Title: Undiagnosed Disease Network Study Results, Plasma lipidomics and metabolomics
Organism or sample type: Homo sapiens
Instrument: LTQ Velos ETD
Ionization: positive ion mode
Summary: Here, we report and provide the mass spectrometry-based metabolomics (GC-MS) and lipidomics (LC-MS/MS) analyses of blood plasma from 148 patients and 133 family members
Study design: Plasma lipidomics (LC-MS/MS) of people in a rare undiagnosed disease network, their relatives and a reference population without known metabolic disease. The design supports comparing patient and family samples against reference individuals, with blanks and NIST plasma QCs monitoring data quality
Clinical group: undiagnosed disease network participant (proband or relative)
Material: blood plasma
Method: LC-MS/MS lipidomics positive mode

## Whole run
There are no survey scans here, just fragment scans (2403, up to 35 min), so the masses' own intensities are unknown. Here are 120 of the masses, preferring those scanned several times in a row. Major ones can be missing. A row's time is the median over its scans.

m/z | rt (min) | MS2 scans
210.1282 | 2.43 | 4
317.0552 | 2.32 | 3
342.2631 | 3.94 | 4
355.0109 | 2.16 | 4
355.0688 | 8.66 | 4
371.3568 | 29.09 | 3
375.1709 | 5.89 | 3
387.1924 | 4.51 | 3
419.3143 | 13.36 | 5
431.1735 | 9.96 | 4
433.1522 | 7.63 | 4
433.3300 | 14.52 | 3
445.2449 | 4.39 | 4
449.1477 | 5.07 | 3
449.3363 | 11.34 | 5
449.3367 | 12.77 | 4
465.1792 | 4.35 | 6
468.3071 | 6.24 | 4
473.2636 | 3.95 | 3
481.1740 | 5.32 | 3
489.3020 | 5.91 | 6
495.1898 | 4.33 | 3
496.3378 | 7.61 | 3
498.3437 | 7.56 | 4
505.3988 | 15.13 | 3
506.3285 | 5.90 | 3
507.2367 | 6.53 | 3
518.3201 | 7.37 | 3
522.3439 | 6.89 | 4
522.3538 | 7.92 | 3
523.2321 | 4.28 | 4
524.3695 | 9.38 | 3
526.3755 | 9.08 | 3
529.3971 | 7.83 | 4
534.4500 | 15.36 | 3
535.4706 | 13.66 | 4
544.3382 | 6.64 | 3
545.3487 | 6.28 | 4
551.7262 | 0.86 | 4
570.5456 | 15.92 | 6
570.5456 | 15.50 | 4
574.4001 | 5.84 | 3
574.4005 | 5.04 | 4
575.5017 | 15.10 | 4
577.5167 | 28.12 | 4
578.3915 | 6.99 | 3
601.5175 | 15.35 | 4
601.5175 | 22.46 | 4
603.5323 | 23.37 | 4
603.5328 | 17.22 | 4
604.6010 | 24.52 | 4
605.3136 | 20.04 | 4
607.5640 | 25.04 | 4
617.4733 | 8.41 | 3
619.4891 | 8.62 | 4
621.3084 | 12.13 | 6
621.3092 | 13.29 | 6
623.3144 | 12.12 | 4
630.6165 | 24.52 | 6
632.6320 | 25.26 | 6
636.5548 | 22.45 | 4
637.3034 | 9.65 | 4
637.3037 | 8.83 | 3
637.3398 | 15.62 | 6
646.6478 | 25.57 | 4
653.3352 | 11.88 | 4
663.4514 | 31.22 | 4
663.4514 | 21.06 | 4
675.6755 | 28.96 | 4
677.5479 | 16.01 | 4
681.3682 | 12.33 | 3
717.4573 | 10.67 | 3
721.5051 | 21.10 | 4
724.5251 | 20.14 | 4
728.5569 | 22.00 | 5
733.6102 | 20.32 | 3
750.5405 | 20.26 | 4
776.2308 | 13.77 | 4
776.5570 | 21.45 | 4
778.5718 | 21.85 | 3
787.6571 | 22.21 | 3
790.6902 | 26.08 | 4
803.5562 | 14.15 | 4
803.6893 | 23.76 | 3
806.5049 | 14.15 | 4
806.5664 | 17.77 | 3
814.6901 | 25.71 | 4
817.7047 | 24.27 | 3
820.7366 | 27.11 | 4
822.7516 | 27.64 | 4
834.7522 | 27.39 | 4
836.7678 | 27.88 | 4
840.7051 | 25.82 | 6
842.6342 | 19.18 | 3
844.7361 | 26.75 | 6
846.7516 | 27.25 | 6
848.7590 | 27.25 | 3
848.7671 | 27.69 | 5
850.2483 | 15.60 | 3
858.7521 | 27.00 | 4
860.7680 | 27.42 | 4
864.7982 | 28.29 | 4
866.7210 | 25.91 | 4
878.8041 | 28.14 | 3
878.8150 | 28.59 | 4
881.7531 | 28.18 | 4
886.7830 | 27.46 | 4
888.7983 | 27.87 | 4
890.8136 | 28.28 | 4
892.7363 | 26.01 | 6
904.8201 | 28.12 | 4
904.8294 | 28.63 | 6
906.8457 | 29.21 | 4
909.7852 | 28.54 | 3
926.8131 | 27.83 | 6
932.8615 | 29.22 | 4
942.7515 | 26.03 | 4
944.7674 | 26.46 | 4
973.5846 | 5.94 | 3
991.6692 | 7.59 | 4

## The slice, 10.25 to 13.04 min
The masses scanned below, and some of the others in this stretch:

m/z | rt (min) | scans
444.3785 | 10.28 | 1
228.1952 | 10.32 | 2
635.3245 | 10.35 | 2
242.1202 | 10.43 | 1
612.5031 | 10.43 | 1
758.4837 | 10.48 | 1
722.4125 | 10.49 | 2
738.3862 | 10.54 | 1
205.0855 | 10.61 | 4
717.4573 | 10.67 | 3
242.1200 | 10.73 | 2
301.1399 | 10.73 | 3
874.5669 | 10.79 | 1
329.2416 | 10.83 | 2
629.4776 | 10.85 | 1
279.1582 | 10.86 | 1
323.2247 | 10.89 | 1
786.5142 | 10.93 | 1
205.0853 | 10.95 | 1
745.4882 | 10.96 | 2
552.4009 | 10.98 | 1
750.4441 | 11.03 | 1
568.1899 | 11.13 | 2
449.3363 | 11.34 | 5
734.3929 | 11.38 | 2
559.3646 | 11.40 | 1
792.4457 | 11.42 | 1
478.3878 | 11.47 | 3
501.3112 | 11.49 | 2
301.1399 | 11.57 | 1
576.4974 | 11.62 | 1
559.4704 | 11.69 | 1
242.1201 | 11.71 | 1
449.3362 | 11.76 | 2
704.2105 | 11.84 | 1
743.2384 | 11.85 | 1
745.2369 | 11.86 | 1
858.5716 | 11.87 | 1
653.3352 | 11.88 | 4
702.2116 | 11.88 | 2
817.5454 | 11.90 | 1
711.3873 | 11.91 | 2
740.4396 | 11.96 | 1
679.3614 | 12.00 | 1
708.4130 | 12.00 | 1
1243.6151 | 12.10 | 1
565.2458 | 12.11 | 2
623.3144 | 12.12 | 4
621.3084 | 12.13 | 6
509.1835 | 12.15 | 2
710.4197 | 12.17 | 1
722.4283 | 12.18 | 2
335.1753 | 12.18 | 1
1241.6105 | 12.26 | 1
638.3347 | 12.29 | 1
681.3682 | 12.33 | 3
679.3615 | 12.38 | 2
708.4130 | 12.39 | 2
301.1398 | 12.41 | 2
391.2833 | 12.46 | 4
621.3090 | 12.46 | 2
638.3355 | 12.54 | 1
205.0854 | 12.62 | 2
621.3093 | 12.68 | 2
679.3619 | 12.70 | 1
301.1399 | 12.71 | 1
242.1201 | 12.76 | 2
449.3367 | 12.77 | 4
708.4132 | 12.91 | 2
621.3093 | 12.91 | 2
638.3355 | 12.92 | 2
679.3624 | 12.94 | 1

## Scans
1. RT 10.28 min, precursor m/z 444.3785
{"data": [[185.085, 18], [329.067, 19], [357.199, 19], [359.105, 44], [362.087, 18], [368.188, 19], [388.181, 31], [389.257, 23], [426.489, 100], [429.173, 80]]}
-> Likely siloxane background ion. This scan alone may not settle the call.

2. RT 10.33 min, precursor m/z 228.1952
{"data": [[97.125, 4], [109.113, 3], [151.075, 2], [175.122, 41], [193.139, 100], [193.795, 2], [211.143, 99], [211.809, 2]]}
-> Tentative composition C13H26NO2+. This scan alone may not settle the call. Much of the strong signal is not assigned to this ion.

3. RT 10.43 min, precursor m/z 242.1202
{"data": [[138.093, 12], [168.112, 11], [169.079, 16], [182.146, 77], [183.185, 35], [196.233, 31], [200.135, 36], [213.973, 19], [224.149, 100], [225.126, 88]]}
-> Tentative composition C12H20NO2S+. This scan alone may not settle the call. Much of the strong signal is not assigned to this ion.

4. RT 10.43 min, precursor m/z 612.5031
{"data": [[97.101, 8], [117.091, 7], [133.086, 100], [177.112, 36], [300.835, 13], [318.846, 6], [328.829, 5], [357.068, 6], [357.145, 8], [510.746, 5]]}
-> Ion C32H70NO9+, likely [M+NH4]+ of C32H66O9; structure open.
Possible structures for C32H66O9 [M+NH4]+ (probability): 50% CCCCCCCCCCCCCCCCOCCOCCOCCOCCOCCOCCOCCOCCO; 50% something else
Annotated peaks: m/z 117.091 C6H13O2+; m/z 97.101 C7H13+

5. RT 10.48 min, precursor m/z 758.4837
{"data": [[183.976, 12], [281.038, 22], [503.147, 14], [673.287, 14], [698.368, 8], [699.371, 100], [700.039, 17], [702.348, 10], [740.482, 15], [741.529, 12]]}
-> Tentative composition C44H64N5O6+. Another ion of the same compound would help confirm this. Much of the strong signal is not assigned to this ion.

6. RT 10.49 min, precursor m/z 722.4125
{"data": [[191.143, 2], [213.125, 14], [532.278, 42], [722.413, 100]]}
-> [M+Na]+ of C42H57N3O6; best candidate, uncertain: Antioxidant TH-1790, Cc1cc(C(C)(C)C)c(O)c(C)c1Cn1c(=O)n(Cc2c(C)cc(C(C)(C)C)c(O)c2C)c(=O)n(Cc2c(C)cc(C(C)(C)C)c(O)c2C)c1=O.
Possible structures for C42H57N3O6 [M+Na]+ (probability): 57% Antioxidant TH-1790, Cc1cc(C(C)(C)C)c(O)c(C)c1Cn1c(=O)n(Cc2c(C)cc(C(C)(C)C)c(O)c2C)c(=O)n(Cc2c(C)cc(C(C)(C)C)c(O)c2C)c1=O; 4% CCc1cc(Cn2c(=O)n(Cc3cc(CC)c(O)c(C(C)(C)C)c3)c(=O)n(Cc3cc(CC)c(O)c(C(C)(C)C)c3)c2=O)cc(C(C)(C)C)c1O; 4% CC(C)c1cc(Cn2c(=O)n(Cc3cc(C(C)C)c(O)c(C(C)C)c3)c(=O)n(Cc3cc(C(C)C)c(O)c(C(C)C)c3)c2=O)cc(C(C)C)c1O; 35% something else
Annotated peaks: m/z 722.413 C42H57N3NaO6+ (precursor); m/z 213.125 C13H18NaO+; m/z 191.143 C13H19O+

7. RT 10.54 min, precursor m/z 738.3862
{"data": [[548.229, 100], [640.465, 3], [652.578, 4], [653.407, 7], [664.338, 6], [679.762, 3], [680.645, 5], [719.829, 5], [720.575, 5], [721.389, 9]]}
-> Elutes with scan 6, and the two masses fit one molecule, C42H57N3O6, as [M+Na]+ there and [M+K]+ here. [M+K]+ of C42H57N3O6; best candidate, uncertain: Antioxidant TH-1790, Cc1cc(C(C)(C)C)c(O)c(C)c1Cn1c(=O)n(Cc2c(C)cc(C(C)(C)C)c(O)c2C)c(=O)n(Cc2c(C)cc(C(C)(C)C)c(O)c2C)c1=O. Another ion of the same compound would help confirm this.
Annotated peaks: m/z 664.338 C40H51KNO5+ (C2H6N2O lost); m/z 548.229 C32H35KN3O3+

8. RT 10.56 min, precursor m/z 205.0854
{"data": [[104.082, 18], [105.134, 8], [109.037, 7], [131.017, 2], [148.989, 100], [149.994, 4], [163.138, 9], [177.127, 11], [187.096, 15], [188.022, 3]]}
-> Tentative composition C12H13O3+. This scan alone may not settle the call. Much of the strong signal is not assigned to this ion.

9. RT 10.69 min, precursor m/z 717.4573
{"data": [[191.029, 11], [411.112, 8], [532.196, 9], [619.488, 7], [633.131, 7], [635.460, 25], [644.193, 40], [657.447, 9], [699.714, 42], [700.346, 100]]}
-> Tentative composition C42H61N4O6+. This scan alone may not settle the call. Much of the strong signal is not assigned to this ion.

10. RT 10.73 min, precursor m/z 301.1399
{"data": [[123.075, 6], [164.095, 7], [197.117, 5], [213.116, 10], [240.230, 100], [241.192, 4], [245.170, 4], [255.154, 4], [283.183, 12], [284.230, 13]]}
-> Tentative composition C16H22NaO4+. This scan alone may not settle the call.

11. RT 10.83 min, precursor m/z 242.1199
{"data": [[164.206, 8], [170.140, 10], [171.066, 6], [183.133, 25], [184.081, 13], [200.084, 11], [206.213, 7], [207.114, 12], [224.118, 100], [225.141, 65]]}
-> Tentative composition C12H20NO2S+. This scan alone may not settle the call. Much of the strong signal is not assigned to this ion.

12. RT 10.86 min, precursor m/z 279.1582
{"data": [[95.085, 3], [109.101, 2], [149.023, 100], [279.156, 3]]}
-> Tentatively Dibutyl phthalate, CCCCOC(=O)c1ccccc1C(=O)OCCCC or a related isomer (C16H22O4, [M+H]+).
Annotated peaks: m/z 279.156 C16H23O4+ (precursor); m/z 149.023 C8H5O3+

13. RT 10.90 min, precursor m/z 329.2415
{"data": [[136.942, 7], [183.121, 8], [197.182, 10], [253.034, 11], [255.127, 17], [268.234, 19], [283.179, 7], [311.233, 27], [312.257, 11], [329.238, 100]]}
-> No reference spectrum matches. No confident formula. Losses from the precursor: H2O to 311.233.

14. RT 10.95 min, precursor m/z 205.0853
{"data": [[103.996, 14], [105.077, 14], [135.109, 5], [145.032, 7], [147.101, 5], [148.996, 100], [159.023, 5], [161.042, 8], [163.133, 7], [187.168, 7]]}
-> Tentative composition C12H13O3+. This scan alone may not settle the call. Much of the strong signal is not assigned to this ion.

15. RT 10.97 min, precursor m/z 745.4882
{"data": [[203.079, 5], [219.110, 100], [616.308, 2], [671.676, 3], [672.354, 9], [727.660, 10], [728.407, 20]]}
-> Tentative composition C44H65N4O6+. Another ion of the same compound would help confirm this.

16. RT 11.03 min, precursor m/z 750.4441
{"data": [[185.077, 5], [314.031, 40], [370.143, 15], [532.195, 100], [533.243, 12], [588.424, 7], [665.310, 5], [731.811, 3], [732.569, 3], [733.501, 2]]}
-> Tentative composition C44H61N3NaO6+. This scan alone may not settle the call.

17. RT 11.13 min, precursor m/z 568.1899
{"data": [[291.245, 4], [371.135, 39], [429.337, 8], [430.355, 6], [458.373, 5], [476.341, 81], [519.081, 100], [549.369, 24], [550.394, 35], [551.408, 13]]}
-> Likely siloxane background ion. This scan alone may not settle the call.

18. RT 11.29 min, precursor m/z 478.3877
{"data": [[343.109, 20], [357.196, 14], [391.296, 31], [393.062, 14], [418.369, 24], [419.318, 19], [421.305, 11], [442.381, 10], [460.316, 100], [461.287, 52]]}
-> Tentative composition C29H52NO4+. Much of the strong signal is not assigned to this ion.

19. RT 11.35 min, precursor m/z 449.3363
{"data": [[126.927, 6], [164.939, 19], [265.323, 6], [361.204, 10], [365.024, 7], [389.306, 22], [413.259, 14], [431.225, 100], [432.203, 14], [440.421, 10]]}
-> Tentative composition C26H45N2O4+. This scan alone may not settle the call. Much of the strong signal is not assigned to this ion.

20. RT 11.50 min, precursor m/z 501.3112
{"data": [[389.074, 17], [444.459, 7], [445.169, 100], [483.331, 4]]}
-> Tentative composition C30H46O4P+. This scan alone may not settle the call. Much of the strong signal is not assigned to this ion.

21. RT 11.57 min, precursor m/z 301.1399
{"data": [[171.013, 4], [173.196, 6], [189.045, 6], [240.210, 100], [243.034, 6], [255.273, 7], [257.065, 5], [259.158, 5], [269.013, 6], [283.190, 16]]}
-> Tentative composition C16H22NaO4+. This scan alone may not settle the call.

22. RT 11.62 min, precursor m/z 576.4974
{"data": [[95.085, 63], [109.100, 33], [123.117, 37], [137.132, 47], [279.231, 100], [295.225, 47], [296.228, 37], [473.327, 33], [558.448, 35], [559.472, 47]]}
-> Composition C36H66NO4+; not identified further.
Annotated peaks: m/z 559.472 C36H63O4+ (NH3 lost); m/z 279.231 C18H31O2+; m/z 137.132 C10H17+; m/z 123.117 C9H15+; m/z 109.100 C8H13+; m/z 95.085 C7H11+

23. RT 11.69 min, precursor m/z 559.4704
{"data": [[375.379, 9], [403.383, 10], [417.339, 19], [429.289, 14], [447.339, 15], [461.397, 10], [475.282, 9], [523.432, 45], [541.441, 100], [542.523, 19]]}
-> Tentative composition C36H63O4+. Much of the strong signal is not assigned to this ion.

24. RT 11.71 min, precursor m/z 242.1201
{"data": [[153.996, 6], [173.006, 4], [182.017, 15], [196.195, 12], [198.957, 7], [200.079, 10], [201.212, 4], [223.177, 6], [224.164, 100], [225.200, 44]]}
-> Tentative composition C12H20NO2S+. This scan alone may not settle the call. Much of the strong signal is not assigned to this ion.

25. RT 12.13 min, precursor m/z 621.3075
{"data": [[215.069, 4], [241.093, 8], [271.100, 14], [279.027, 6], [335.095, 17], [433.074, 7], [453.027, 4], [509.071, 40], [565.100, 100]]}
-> Composition C33H51O7P2+; not identified further. This scan alone may not settle the call. Much of the strong signal is not assigned to this ion.

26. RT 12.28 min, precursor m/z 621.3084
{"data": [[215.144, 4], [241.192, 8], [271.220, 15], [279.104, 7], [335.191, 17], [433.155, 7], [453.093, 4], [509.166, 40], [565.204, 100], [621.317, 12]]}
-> Composition C33H51O7P2+; not identified further. This scan alone may not settle the call. Much of the strong signal is not assigned to this ion.

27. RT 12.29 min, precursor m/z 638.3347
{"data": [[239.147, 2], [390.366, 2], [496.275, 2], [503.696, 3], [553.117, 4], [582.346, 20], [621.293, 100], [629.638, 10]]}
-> Composition C33H54NO7P2+; not identified further. Another ion of the same compound would help confirm this.

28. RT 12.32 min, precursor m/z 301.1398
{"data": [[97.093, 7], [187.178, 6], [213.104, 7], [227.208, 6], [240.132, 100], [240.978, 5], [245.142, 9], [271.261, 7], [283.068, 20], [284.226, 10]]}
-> Tentative composition C16H22NaO4+. This scan alone may not settle the call.

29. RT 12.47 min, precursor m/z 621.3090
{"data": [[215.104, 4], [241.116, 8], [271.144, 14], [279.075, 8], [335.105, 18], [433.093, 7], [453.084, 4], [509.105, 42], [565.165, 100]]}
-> Composition C33H51O7P2+; not identified further. This scan alone may not settle the call. Much of the strong signal is not assigned to this ion.

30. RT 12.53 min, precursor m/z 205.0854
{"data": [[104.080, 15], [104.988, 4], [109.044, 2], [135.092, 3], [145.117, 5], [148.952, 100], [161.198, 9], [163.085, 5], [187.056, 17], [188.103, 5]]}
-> Tentative composition C12H13O3+. This scan alone may not settle the call. Much of the strong signal is not assigned to this ion.

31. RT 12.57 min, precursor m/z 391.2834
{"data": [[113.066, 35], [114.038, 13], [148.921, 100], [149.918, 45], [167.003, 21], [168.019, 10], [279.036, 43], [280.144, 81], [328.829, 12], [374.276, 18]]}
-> Tentative composition C24H39O4+. This scan alone may not settle the call. Much of the strong signal is not assigned to this ion.

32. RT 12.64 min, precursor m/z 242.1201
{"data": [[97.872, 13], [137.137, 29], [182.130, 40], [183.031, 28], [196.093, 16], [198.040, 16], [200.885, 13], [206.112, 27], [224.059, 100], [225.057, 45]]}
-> Tentative composition C12H20NO2S+. This scan alone may not settle the call. Much of the strong signal is not assigned to this ion.

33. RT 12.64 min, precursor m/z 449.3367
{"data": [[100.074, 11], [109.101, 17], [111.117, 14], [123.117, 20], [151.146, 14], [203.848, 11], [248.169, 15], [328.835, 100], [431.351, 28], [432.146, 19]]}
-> Tentative composition C26H45N2O4+. This scan alone may not settle the call.

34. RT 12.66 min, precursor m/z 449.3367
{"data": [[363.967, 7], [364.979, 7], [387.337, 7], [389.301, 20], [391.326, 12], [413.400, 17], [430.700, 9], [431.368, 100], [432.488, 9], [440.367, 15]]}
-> Tentative composition C26H45N2O4+. This scan alone may not settle the call. Much of the strong signal is not assigned to this ion.

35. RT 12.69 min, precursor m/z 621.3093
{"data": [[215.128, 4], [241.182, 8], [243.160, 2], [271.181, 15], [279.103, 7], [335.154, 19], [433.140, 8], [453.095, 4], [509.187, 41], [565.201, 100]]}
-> Composition C33H51O7P2+; not identified further. This scan alone may not settle the call. Much of the strong signal is not assigned to this ion.

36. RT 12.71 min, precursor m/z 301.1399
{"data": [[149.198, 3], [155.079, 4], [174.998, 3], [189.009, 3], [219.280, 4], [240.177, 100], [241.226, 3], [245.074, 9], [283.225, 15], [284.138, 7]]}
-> Composition C16H22NaO4+; not identified further. Another ion of the same compound would help confirm this.

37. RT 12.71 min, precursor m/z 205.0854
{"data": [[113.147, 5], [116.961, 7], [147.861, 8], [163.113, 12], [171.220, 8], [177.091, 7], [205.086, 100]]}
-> Composition C12H13O3+; not identified further. This scan alone may not settle the call.

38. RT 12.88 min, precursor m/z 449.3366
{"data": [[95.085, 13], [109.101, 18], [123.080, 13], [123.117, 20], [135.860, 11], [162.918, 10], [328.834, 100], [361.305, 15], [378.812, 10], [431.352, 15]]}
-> Tentative composition C26H45N2O4+. This scan alone may not settle the call.

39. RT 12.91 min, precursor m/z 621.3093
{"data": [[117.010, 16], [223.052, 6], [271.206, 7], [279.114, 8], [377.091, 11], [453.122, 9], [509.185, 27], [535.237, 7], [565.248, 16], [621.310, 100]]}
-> [M+H]+ of C33H50O7P2; best candidate, uncertain: CC(C)(C)c1ccc(OP2OCC3(CO2)COP(=O)(Oc2ccc(C(C)(C)C)cc2C(C)(C)C)OC3)c(C(C)(C)C)c1.
Possible structures for C33H50O7P2 [M+H]+ (probability): 55% CC(C)(C)c1ccc(OP2OCC3(CO2)COP(=O)(Oc2ccc(C(C)(C)C)cc2C(C)(C)C)OC3)c(C(C)(C)C)c1; 45% something else
Annotated peaks: m/z 621.310 C33H51O7P2+ (precursor); m/z 565.248 C29H43O7P2+ (C4H8 lost); m/z 535.237 C28H41O6P2+ (C5H10O lost); m/z 509.185 C25H35O7P2+; m/z 453.122 C21H27O7P2+; m/z 377.091 C15H23O7P2+; m/z 279.114 C15H20O3P+; m/z 271.206 C19H27O+; m/z 223.052 C11H12O3P+

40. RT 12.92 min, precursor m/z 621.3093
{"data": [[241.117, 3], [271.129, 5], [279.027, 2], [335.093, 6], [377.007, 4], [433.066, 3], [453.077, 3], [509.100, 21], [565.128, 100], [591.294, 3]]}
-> Composition C33H51O7P2+; not identified further. This scan alone may not settle the call. Much of the strong signal is not assigned to this ion.

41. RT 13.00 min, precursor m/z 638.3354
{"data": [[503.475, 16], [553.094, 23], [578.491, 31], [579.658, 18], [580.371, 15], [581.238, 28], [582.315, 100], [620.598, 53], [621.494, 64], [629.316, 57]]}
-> Tentative composition C33H54NO7P2+. Another ion of the same compound would help confirm this. Much of the strong signal is not assigned to this ion.

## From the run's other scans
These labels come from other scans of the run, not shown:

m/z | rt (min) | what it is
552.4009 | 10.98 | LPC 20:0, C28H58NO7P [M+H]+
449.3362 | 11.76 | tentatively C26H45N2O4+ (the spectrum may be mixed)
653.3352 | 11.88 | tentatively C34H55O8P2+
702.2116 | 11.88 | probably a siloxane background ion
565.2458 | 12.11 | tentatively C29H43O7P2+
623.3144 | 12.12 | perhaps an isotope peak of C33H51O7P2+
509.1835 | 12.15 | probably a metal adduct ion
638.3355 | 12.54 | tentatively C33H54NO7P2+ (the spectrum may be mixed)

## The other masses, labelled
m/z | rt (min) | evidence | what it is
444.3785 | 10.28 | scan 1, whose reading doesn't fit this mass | no label
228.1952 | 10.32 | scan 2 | tentatively C13H26NO2+ (the spectrum may be mixed)
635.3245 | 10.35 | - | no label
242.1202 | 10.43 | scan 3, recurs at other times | tentatively C12H20NO2S+ (the spectrum may be mixed) (perhaps background, or a peak's tail)
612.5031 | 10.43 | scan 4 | probably C32H66O9 [M+NH4]+
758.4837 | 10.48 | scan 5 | tentatively C44H64N5O6+ (the spectrum may be mixed)
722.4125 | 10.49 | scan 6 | tentatively Antioxidant TH-1790, C42H57N3O6 [M+Na]+, usually a lab contaminant
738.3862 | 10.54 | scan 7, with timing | probably [M+K]+ of the molecule that gives 722.4125 (tentatively Antioxidant TH-1790), usually a lab contaminant
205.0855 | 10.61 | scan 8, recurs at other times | tentatively C12H13O3+ (the spectrum may be mixed) (perhaps background, or a peak's tail)
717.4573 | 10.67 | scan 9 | tentatively C42H61N4O6+ (the spectrum may be mixed)
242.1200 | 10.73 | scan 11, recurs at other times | tentatively C12H20NO2S+ (the spectrum may be mixed) (perhaps background, or a peak's tail)
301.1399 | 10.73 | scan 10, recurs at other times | tentatively C16H22NaO4+ (perhaps background, or a peak's tail)
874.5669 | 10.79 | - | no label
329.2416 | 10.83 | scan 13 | no label
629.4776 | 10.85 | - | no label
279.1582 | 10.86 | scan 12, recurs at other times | tentatively Dibutyl phthalate or an isomer, C16H22O4 [M+H]+, usually a lab contaminant (perhaps background, or a peak's tail)
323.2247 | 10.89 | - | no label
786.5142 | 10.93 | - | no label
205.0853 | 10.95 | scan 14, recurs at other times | tentatively C12H13O3+ (the spectrum may be mixed) (perhaps background, or a peak's tail)
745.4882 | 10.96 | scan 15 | tentatively C44H65N4O6+
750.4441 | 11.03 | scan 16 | tentatively C44H61N3NaO6+
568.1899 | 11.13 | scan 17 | probably a siloxane background ion
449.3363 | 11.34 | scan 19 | tentatively C26H45N2O4+ (the spectrum may be mixed)
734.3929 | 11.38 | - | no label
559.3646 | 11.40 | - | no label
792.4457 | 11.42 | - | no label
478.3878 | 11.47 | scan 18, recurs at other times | tentatively C29H52NO4+ (the spectrum may be mixed) (perhaps background, or a peak's tail)
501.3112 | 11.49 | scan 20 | tentatively C30H46O4P+ (the spectrum may be mixed)
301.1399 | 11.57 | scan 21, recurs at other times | tentatively C16H22NaO4+ (perhaps background, or a peak's tail)
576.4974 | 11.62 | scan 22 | C36H66NO4+
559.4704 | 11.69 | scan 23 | tentatively C36H63O4+ (the spectrum may be mixed)
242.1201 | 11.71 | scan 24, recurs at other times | tentatively C12H20NO2S+ (the spectrum may be mixed) (perhaps background, or a peak's tail)
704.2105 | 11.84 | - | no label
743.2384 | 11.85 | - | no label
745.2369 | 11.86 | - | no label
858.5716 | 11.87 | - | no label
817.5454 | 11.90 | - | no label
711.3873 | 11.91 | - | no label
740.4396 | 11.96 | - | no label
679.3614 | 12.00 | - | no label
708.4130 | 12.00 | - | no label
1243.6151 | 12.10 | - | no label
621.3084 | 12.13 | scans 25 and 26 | probably C33H51O7P2+ (the spectrum may be mixed)
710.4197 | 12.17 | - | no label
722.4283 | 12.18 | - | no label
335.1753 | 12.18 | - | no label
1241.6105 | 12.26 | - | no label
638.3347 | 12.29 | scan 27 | probably C33H54NO7P2+
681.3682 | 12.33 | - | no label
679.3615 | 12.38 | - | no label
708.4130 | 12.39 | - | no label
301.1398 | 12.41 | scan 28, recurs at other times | tentatively C16H22NaO4+ (perhaps background, or a peak's tail)
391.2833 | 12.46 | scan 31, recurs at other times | tentatively C24H39O4+ (the spectrum may be mixed) (perhaps background, or a peak's tail)
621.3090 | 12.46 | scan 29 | probably C33H51O7P2+ (the spectrum may be mixed)
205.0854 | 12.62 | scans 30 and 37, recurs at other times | tentatively C12H13O3+ (the spectrum may be mixed) (perhaps background, or a peak's tail)
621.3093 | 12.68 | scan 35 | probably C33H51O7P2+ (the spectrum may be mixed)
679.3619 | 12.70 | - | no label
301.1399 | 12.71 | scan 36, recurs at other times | probably C16H22NaO4+ (perhaps background, or a peak's tail)
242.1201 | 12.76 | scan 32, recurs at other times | tentatively C12H20NO2S+ (the spectrum may be mixed) (perhaps background, or a peak's tail)
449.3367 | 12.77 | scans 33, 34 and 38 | tentatively C26H45N2O4+
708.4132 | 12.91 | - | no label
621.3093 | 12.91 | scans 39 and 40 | tentatively CC(C)(C)c1ccc(OP2OCC3(CO2)COP(=O)(Oc2ccc(C(C)(C)C)cc2C(C)(C)C)OC3)c(C(C)(C)C)c1, C33H50O7P2 [M+H]+, usually a lab contaminant
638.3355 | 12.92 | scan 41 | tentatively C33H54NO7P2+ (the spectrum may be mixed)
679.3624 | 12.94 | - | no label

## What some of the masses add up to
- At 10.49 min, 2 masses probably come from one molecule, tentatively Antioxidant TH-1790 (C42H57N3O6), usually a lab contaminant: 722.4125 [M+Na]+ and 738.3862 [M+K]+.